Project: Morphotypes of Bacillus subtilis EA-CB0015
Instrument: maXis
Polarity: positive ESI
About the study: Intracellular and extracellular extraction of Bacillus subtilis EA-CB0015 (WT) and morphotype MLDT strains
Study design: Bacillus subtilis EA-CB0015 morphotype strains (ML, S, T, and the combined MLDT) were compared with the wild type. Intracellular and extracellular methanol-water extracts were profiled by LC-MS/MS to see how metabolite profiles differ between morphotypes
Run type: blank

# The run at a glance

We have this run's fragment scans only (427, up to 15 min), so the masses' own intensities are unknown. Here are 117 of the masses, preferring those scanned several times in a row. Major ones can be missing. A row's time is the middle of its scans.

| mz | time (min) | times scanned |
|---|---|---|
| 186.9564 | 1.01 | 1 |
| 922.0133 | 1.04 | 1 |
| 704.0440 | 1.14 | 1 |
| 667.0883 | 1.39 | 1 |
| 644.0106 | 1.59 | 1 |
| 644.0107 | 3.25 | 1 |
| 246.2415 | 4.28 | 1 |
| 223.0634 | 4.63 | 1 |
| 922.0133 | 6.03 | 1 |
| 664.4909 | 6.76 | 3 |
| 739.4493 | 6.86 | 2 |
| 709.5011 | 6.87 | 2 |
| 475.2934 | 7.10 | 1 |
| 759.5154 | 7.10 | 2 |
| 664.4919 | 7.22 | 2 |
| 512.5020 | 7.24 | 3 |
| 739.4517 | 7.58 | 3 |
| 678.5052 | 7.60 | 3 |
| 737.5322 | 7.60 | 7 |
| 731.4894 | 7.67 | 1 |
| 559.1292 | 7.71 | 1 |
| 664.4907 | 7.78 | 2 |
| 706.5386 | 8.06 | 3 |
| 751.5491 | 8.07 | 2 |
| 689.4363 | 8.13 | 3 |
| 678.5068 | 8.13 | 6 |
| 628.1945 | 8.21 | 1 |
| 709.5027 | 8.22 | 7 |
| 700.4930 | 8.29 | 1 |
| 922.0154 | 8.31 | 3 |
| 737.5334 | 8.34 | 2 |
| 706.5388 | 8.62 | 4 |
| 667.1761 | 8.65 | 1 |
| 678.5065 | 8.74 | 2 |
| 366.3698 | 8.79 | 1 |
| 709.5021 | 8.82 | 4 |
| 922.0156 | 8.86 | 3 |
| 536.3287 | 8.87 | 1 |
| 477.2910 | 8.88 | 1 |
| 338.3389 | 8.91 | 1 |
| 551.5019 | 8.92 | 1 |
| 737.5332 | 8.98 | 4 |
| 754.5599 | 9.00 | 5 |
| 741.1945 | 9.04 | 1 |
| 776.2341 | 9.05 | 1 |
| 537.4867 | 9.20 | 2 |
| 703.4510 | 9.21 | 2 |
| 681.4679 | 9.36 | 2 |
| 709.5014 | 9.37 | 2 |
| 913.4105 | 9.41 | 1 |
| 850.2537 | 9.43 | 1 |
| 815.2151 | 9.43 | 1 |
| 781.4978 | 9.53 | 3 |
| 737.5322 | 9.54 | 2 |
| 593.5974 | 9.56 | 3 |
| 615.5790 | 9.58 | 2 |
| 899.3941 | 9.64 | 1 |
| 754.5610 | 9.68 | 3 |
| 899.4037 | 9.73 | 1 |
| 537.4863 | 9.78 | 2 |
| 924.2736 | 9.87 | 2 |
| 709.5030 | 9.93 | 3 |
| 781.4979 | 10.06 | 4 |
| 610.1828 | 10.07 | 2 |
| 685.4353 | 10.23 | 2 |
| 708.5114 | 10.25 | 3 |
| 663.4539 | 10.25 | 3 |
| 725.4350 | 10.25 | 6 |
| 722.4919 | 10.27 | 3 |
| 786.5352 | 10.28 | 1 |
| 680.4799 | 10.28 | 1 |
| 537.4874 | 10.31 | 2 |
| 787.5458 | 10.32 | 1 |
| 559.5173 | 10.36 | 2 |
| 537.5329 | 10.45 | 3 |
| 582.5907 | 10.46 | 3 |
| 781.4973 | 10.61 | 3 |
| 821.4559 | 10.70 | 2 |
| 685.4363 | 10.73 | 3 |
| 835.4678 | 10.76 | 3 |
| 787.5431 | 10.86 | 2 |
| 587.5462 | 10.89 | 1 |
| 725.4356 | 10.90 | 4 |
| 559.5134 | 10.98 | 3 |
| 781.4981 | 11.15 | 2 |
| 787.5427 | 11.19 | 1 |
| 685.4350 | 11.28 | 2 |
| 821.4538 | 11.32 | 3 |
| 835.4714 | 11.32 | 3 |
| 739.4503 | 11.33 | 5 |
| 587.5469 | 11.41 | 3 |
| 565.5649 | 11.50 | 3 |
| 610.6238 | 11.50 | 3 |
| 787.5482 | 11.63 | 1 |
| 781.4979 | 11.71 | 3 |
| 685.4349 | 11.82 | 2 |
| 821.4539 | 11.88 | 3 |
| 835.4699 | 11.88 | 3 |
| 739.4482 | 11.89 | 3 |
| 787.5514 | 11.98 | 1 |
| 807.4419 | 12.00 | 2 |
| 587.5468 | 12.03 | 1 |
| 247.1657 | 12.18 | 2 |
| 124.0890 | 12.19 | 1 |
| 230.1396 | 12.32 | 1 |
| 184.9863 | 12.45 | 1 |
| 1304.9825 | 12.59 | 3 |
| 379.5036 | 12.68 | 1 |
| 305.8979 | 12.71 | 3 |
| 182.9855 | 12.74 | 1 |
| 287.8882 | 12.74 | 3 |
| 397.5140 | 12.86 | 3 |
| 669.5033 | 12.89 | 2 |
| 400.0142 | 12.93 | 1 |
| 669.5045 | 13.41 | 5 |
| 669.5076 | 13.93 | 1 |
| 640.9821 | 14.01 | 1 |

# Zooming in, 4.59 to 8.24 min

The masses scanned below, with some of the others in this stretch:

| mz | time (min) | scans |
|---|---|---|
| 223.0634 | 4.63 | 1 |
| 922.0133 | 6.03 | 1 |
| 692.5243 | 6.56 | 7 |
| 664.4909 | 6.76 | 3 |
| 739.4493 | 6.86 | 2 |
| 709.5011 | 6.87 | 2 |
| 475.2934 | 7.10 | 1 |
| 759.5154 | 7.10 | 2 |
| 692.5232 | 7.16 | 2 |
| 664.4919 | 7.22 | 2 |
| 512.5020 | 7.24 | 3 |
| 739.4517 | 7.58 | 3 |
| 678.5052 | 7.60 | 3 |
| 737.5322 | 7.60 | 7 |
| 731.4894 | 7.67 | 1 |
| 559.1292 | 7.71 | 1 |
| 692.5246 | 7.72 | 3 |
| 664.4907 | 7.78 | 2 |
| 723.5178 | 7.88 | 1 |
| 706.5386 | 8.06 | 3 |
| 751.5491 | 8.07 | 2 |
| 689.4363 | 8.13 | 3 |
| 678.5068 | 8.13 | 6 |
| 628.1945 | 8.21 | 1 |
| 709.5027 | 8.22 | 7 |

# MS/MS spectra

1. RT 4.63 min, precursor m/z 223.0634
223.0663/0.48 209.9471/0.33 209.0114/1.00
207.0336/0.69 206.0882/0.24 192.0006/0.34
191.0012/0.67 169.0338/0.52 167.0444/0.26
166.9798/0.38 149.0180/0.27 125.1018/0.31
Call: Likely metal adduct ion.

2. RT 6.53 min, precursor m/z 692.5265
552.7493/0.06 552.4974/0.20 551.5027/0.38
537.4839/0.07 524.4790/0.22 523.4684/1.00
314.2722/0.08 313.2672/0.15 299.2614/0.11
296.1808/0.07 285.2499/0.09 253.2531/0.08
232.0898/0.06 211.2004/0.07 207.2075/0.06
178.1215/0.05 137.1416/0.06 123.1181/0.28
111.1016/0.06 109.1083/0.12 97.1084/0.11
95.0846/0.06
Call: Likely formula C37H74NO8P ([M+H]+, ion C37H75NO8P+). This scan alone may not settle the call.
Candidates for C37H74NO8P [M+H]+, with the chance of each: CCCCCCCCCCCCCCCC(=O)OCC(COP(=O)(O)OCCN(C)C)OC(=O)CCCCCCCCCCCCC, p=0.13 | CCCCCCCCCCCCCCCC(=O)OC(COC(=O)CCCCCCCCCCCCC)COP(=O)(O)OCCN(C)C, p=0.10 | not listed, p=0.77
Annotated peaks: 552.4974 = C34H66NO4+ | 551.5027 = C35H67O4+ | 314.2722 = C18H36NO3+ | 253.2531 = C17H33O+ | 123.1181 = C9H15+ | 95.0846 = C7H11+

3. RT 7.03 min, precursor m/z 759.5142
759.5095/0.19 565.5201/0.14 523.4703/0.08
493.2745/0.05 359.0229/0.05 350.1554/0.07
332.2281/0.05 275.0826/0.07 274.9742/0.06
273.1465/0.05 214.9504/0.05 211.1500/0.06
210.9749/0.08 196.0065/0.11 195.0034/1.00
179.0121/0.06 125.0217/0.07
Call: Ion formula probably C39H77NaO10P+.
Annotated peaks: 759.5095 = precursor | 211.1500 = C16H19+ | 195.0034 = C3H9NaO6P+ | 125.0217 = C4H6NaO3+

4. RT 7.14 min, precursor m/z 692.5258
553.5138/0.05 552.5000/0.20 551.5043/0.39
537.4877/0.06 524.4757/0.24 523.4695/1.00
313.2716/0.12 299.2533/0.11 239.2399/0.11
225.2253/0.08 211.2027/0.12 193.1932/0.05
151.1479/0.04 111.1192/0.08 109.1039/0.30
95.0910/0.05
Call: Likely formula C37H74NO8P ([M+H]+, ion C37H75NO8P+).
Candidates for C37H74NO8P [M+H]+, with the chance of each: CCCCCCCCCCCCCCCC(=O)OCC(COP(=O)(O)OCCN(C)C)OC(=O)CCCCCCCCCCCCC, p=0.16 | CCCCCCCCCCCCCCCC(=O)OC(COC(=O)CCCCCCCCCCCCC)COP(=O)(O)OCCN(C)C, p=0.12 | not listed, p=0.72
Annotated peaks: 552.5000 = C34H66NO4+ | 551.5043 = C35H67O4+ | 537.4877 = C34H65O4+ | 151.1479 = C11H19+

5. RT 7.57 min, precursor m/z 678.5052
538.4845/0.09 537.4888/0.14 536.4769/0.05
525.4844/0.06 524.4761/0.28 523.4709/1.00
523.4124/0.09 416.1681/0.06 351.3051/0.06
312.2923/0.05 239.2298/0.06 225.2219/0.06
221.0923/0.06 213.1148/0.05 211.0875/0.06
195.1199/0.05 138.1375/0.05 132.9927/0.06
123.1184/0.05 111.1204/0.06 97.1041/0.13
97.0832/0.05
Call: Ion formula C36H73NO8P+; adduct and structure open. Likely class: Glycerophospholipids.
Annotated peaks: 538.4845 = C33H64NO4+ | 537.4888 = C34H65O4+ | 536.4769 = C30H67NO4P+ | 523.4709 = C33H63O4+ | 523.4124 = C28H60O6P+ | 312.2923 = C19H38NO2+ | 225.2219 = C15H29O+ | 221.0923 = C9H18O4P+ | 123.1184 = C9H15+

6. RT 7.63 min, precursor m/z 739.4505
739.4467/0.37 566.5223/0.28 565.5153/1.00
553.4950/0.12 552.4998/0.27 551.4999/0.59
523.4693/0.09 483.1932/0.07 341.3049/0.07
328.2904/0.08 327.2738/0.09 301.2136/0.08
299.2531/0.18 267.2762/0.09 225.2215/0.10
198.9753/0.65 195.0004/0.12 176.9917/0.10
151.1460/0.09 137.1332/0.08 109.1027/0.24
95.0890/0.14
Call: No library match. No confident formula. Small ions: 137.1332 C10H17+, 109.1027 C8H13+.

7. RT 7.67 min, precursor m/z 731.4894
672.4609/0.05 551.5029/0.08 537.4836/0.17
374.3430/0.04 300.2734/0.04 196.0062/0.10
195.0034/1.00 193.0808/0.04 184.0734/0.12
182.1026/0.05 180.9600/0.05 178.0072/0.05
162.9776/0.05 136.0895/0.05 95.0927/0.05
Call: Ion formula probably C37H73NaO10P+.
Annotated peaks: 195.0034 = C3H9NaO6P+ | 162.9776 = C2H5NaO5P+

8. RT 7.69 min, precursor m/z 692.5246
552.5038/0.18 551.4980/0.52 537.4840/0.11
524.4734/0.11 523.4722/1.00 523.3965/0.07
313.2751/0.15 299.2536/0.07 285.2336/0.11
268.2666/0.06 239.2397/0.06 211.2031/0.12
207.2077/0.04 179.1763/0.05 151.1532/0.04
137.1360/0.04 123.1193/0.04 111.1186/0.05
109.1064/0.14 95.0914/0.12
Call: Ion formula C37H75NO8P+; adduct and structure open.
Annotated peaks: 523.4722 = C33H63O4+ | 313.2751 = C19H37O3+ | 268.2666 = C17H34NO+ | 239.2397 = C16H31O+ | 111.1186 = C8H15+

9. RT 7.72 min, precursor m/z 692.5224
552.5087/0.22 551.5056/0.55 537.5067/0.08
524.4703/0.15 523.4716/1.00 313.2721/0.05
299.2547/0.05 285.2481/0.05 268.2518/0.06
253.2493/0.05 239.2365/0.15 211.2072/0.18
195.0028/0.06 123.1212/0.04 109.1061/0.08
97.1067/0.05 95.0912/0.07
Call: Level 3: PE 32:0 | C37H74NO8P | [M+H]+.
Annotated peaks: 551.5056 = C35H67O4+ | 524.4703 = C32H62NO4+ | 523.4716 = C33H63O4+ | 313.2721 = C19H37O3+ | 239.2365 = C16H31O+ | 211.2072 = C14H27O+

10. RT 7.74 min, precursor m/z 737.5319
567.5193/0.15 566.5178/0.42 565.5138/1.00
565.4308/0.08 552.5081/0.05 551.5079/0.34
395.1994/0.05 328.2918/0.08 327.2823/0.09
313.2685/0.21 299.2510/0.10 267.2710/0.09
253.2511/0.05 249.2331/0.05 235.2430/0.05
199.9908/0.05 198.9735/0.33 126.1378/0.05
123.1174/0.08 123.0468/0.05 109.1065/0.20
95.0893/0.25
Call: Likely formula C39H77O10P ([M+H]+, ion C39H78O10P+). Likely class: Glycerophospholipids.
Annotated peaks: 551.5079 = C35H67O4+ | 267.2710 = C18H35O+ | 253.2511 = C17H33O+ | 235.2430 = C17H31+ | 123.1174 = C9H15+

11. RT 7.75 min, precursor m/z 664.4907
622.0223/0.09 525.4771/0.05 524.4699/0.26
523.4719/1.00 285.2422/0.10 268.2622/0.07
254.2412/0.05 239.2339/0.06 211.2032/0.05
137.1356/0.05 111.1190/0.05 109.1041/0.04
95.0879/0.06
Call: Lipid: PE 30:0 (C35H70NO8P, [M+H]+).
Annotated peaks: 524.4699 = C32H62NO4+ | 523.4719 = C33H63O4+ | 285.2422 = C17H33O3+ | 268.2622 = C17H34NO+

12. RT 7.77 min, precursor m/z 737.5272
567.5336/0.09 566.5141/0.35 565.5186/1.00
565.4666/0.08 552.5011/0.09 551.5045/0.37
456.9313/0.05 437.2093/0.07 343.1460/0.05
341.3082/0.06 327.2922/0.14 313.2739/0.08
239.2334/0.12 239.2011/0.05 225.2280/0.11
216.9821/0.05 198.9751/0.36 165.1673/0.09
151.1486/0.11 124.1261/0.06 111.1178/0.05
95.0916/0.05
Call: Likely formula C39H77O10P ([M+H]+, ion C39H78O10P+).
Annotated peaks: 567.5336 = C36H71O4+ | 565.5186 = C36H69O4+ | 551.5045 = C35H67O4+ | 341.3082 = C21H41O3+ | 327.2922 = C20H39O3+ | 313.2739 = C19H37O3+ | 239.2011 = C15H27O2+ | 151.1486 = C11H19+ | 111.1178 = C8H15+

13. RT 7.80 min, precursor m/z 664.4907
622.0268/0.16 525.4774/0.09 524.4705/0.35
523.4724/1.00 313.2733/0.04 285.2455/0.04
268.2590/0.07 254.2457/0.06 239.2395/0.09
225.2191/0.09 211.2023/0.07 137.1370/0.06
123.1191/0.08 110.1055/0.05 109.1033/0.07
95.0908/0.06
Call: Lipid: PE 30:0 (C35H70NO8P, [M+H]+).
Annotated peaks: 524.4705 = C32H62NO4+ | 523.4724 = C33H63O4+ | 313.2733 = C19H37O3+ | 239.2395 = C16H31O+

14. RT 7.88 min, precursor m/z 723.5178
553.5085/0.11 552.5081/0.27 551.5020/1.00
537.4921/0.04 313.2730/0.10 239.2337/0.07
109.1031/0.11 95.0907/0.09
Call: Ion formula probably C38H76O10P+.
Annotated peaks: 551.5020 = C35H67O4+ | 537.4921 = C34H65O4+ | 313.2730 = C19H37O3+

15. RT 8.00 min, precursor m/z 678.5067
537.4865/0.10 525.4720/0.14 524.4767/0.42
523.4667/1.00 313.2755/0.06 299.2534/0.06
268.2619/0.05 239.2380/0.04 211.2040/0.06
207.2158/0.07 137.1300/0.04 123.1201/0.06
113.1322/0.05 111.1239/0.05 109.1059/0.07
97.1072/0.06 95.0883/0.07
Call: Ion formula C36H73NO8P+; adduct and structure open. Likely class: Glycerophospholipids.
Annotated peaks: 537.4865 = C34H65O4+ | 313.2755 = C19H37O3+ | 268.2619 = C17H34NO+ | 239.2380 = C16H31O+ | 113.1322 = C8H17+

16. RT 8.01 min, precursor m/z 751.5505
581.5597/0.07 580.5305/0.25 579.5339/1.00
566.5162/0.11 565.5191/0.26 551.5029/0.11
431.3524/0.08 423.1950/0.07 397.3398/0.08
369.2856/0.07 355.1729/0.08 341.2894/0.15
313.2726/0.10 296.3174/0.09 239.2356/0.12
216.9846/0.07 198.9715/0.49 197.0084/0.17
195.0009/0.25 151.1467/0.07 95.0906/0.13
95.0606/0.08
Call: Likely formula C40H79O10P ([M+H]+, ion C40H80O10P+).
Annotated peaks: 579.5339 = C37H71O4+ | 565.5191 = C36H69O4+ | 551.5029 = C35H67O4+ | 313.2726 = C19H37O3+ | 239.2356 = C16H31O+ | 197.0084 = C8H5O6+

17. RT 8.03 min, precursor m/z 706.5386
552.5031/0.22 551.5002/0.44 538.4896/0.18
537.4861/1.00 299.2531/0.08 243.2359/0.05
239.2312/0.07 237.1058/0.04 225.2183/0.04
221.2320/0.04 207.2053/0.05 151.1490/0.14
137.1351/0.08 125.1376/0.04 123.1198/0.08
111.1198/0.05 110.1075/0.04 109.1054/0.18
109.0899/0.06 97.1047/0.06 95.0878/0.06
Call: Ion formula C38H77NO8P+; adduct and structure open.
Annotated peaks: 537.4861 = C34H65O4+ | 151.1490 = C11H19+

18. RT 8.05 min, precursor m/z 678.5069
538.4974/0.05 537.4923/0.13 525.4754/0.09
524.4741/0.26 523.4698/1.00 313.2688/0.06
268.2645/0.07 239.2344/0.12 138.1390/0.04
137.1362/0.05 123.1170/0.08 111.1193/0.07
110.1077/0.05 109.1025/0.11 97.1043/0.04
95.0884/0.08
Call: Ion formula C36H73NO8P+; adduct and structure open.
Annotated peaks: 537.4923 = C34H65O4+ | 268.2645 = C17H34NO+ | 123.1170 = C9H15+ | 109.1025 = C8H13+

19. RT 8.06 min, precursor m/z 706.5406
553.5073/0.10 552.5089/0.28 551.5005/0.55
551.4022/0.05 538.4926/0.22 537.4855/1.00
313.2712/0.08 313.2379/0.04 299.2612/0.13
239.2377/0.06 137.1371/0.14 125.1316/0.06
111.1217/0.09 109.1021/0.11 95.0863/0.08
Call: Ion formula C38H77NO8P+; adduct and structure open.
Annotated peaks: 313.2379 = C18H33O4+ | 239.2377 = C16H31O+ | 125.1316 = C9H17+ | 109.1021 = C8H13+ | 95.0863 = C7H11+

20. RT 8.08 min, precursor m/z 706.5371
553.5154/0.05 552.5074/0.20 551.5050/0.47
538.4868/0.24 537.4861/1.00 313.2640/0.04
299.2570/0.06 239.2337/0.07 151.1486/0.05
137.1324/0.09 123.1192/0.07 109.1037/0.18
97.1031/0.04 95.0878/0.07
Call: Ion formula C38H77NO8P+; adduct and structure open.
Annotated peaks: 551.5050 = C35H67O4+ | 537.4861 = C34H65O4+ | 299.2570 = C18H35O3+ | 151.1486 = C11H19+ | 137.1324 = C10H17+

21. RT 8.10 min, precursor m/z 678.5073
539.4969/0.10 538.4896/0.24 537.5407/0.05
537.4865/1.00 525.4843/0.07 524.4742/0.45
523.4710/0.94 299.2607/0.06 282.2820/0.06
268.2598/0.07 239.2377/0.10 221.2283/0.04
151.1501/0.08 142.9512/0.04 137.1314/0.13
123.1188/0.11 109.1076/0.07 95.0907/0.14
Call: phosphatidylethanolamine; PE 31:0; C36H72NO8P; [M+H]+.
Annotated peaks: 537.4865 = C34H65O4+ | 523.4710 = C33H63O4+ | 299.2607 = C18H35O3+ | 282.2820 = C18H36NO+ | 239.2377 = C16H31O+ | 221.2283 = C16H29+ | 137.1314 = C10H17+

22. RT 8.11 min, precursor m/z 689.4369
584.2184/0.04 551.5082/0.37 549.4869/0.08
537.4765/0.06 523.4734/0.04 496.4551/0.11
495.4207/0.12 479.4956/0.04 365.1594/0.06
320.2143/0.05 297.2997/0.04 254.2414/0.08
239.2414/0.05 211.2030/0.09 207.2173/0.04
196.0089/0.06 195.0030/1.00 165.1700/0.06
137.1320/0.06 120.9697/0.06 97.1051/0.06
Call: Likely formula C34H67O10P ([M+Na]+, ion C34H67NaO10P+).
Annotated peaks: 549.4869 = C33H66NaO4+ | 195.0030 = C3H9NaO6P+ | 137.1320 = C10H17+ | 120.9697 = C2H2O4P+

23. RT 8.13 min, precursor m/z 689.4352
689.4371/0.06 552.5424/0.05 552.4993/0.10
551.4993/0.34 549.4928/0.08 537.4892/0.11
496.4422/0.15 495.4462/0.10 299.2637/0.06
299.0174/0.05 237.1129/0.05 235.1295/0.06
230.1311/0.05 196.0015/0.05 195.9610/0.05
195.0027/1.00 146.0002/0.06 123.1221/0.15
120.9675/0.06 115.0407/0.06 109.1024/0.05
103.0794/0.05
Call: Ion formula probably C34H67NaO10P+.
Annotated peaks: 689.4371 = precursor | 537.4892 = C32H66NaO4+ | 495.4462 = C31H59O4+ | 237.1129 = C13H17O4+ | 235.1295 = C12H20NaO3+ | 195.0027 = C3H9NaO6P+ | 120.9675 = C2H2O4P+ | 115.0407 = C5H7O3+ | 109.1024 = C8H13+

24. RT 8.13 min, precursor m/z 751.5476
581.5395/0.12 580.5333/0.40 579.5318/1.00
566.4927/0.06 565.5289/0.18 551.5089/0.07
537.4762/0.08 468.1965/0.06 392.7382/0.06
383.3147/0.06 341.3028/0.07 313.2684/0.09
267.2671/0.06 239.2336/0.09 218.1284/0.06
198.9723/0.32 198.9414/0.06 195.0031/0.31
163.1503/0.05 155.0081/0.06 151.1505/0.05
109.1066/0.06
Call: Likely formula C40H79O10P ([M+H]+, ion C40H80O10P+).
Annotated peaks: 551.5089 = C35H67O4+ | 383.3147 = C23H43O4+ | 341.3028 = C21H41O3+ | 267.2671 = C18H35O+

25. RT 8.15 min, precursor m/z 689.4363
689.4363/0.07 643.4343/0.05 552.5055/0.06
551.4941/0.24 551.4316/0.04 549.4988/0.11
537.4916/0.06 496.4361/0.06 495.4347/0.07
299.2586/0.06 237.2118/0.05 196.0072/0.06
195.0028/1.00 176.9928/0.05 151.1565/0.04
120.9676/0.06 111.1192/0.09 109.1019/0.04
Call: Ion formula probably C34H67NaO10P+.
Annotated peaks: 689.4363 = precursor | 643.4343 = C33H65NaO8P+ | 537.4916 = C32H66NaO4+ | 299.2586 = C18H35O3+ | 195.0028 = C3H9NaO6P+ | 176.9928 = C3H7NaO5P+ | 120.9676 = C2H2O4P+ | 109.1019 = C8H13+

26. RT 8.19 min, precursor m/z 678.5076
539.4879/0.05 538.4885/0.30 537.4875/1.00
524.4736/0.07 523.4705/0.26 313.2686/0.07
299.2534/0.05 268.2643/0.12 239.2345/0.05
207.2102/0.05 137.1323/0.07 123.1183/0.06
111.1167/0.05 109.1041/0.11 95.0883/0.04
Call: [M+H]+ of PE 31:0, C36H72NO8P (rule-based lipid annotation).
Annotated peaks: 537.4875 = C34H65O4+ | 523.4705 = C33H63O4+ | 268.2643 = C17H34NO+ | 207.2102 = C15H27+ | 137.1323 = C10H17+ | 123.1183 = C9H15+ | 111.1167 = C8H15+

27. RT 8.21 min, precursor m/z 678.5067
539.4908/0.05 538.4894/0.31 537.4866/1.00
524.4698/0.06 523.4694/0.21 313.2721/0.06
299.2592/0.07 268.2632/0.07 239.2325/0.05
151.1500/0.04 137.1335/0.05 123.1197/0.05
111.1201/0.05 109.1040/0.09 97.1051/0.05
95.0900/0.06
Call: Lipid: PE 31:0 (C36H72NO8P, [M+H]+).
Annotated peaks: 537.4866 = C34H65O4+ | 313.2721 = C19H37O3+ | 299.2592 = C18H35O3+ | 268.2632 = C17H34NO+ | 137.1335 = C10H17+

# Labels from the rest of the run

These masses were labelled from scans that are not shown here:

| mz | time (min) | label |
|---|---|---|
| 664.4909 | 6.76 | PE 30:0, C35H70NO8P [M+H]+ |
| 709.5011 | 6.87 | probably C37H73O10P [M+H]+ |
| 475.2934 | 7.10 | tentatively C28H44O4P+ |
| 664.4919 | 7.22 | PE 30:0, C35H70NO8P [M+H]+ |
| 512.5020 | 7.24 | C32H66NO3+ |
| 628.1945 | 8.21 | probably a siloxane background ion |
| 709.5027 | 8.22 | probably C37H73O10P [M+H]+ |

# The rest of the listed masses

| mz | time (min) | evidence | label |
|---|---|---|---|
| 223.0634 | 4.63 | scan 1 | probably a metal adduct ion |
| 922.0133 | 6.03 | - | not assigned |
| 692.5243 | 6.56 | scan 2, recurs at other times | probably C37H74NO8P [M+H]+ (perhaps background, or a peak's tail) |
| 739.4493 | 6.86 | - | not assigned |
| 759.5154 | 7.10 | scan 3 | tentatively C39H77NaO10P+ |
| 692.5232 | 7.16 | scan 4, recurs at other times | probably C37H74NO8P [M+H]+ (perhaps background, or a peak's tail) |
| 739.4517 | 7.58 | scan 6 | not assigned |
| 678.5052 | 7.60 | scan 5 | C36H73NO8P+ |
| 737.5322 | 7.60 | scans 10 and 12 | probably C39H77O10P [M+H]+ |
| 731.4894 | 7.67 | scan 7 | tentatively C37H73NaO10P+ |
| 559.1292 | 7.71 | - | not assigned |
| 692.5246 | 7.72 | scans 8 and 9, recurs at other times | PE 32:0, C37H74NO8P [M+H]+ (perhaps background, or a peak's tail) |
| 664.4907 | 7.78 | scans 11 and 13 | PE 30:0, C35H70NO8P [M+H]+ |
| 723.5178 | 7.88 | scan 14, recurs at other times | tentatively C38H76O10P+ (perhaps background, or a peak's tail) |
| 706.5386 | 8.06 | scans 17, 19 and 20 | C38H77NO8P+ |
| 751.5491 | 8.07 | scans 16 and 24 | probably C40H79O10P [M+H]+ |
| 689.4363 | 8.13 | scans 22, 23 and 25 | probably C34H67O10P [M+Na]+ |
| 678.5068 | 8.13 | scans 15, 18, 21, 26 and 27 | PE 31:0, C36H72NO8P [M+H]+ |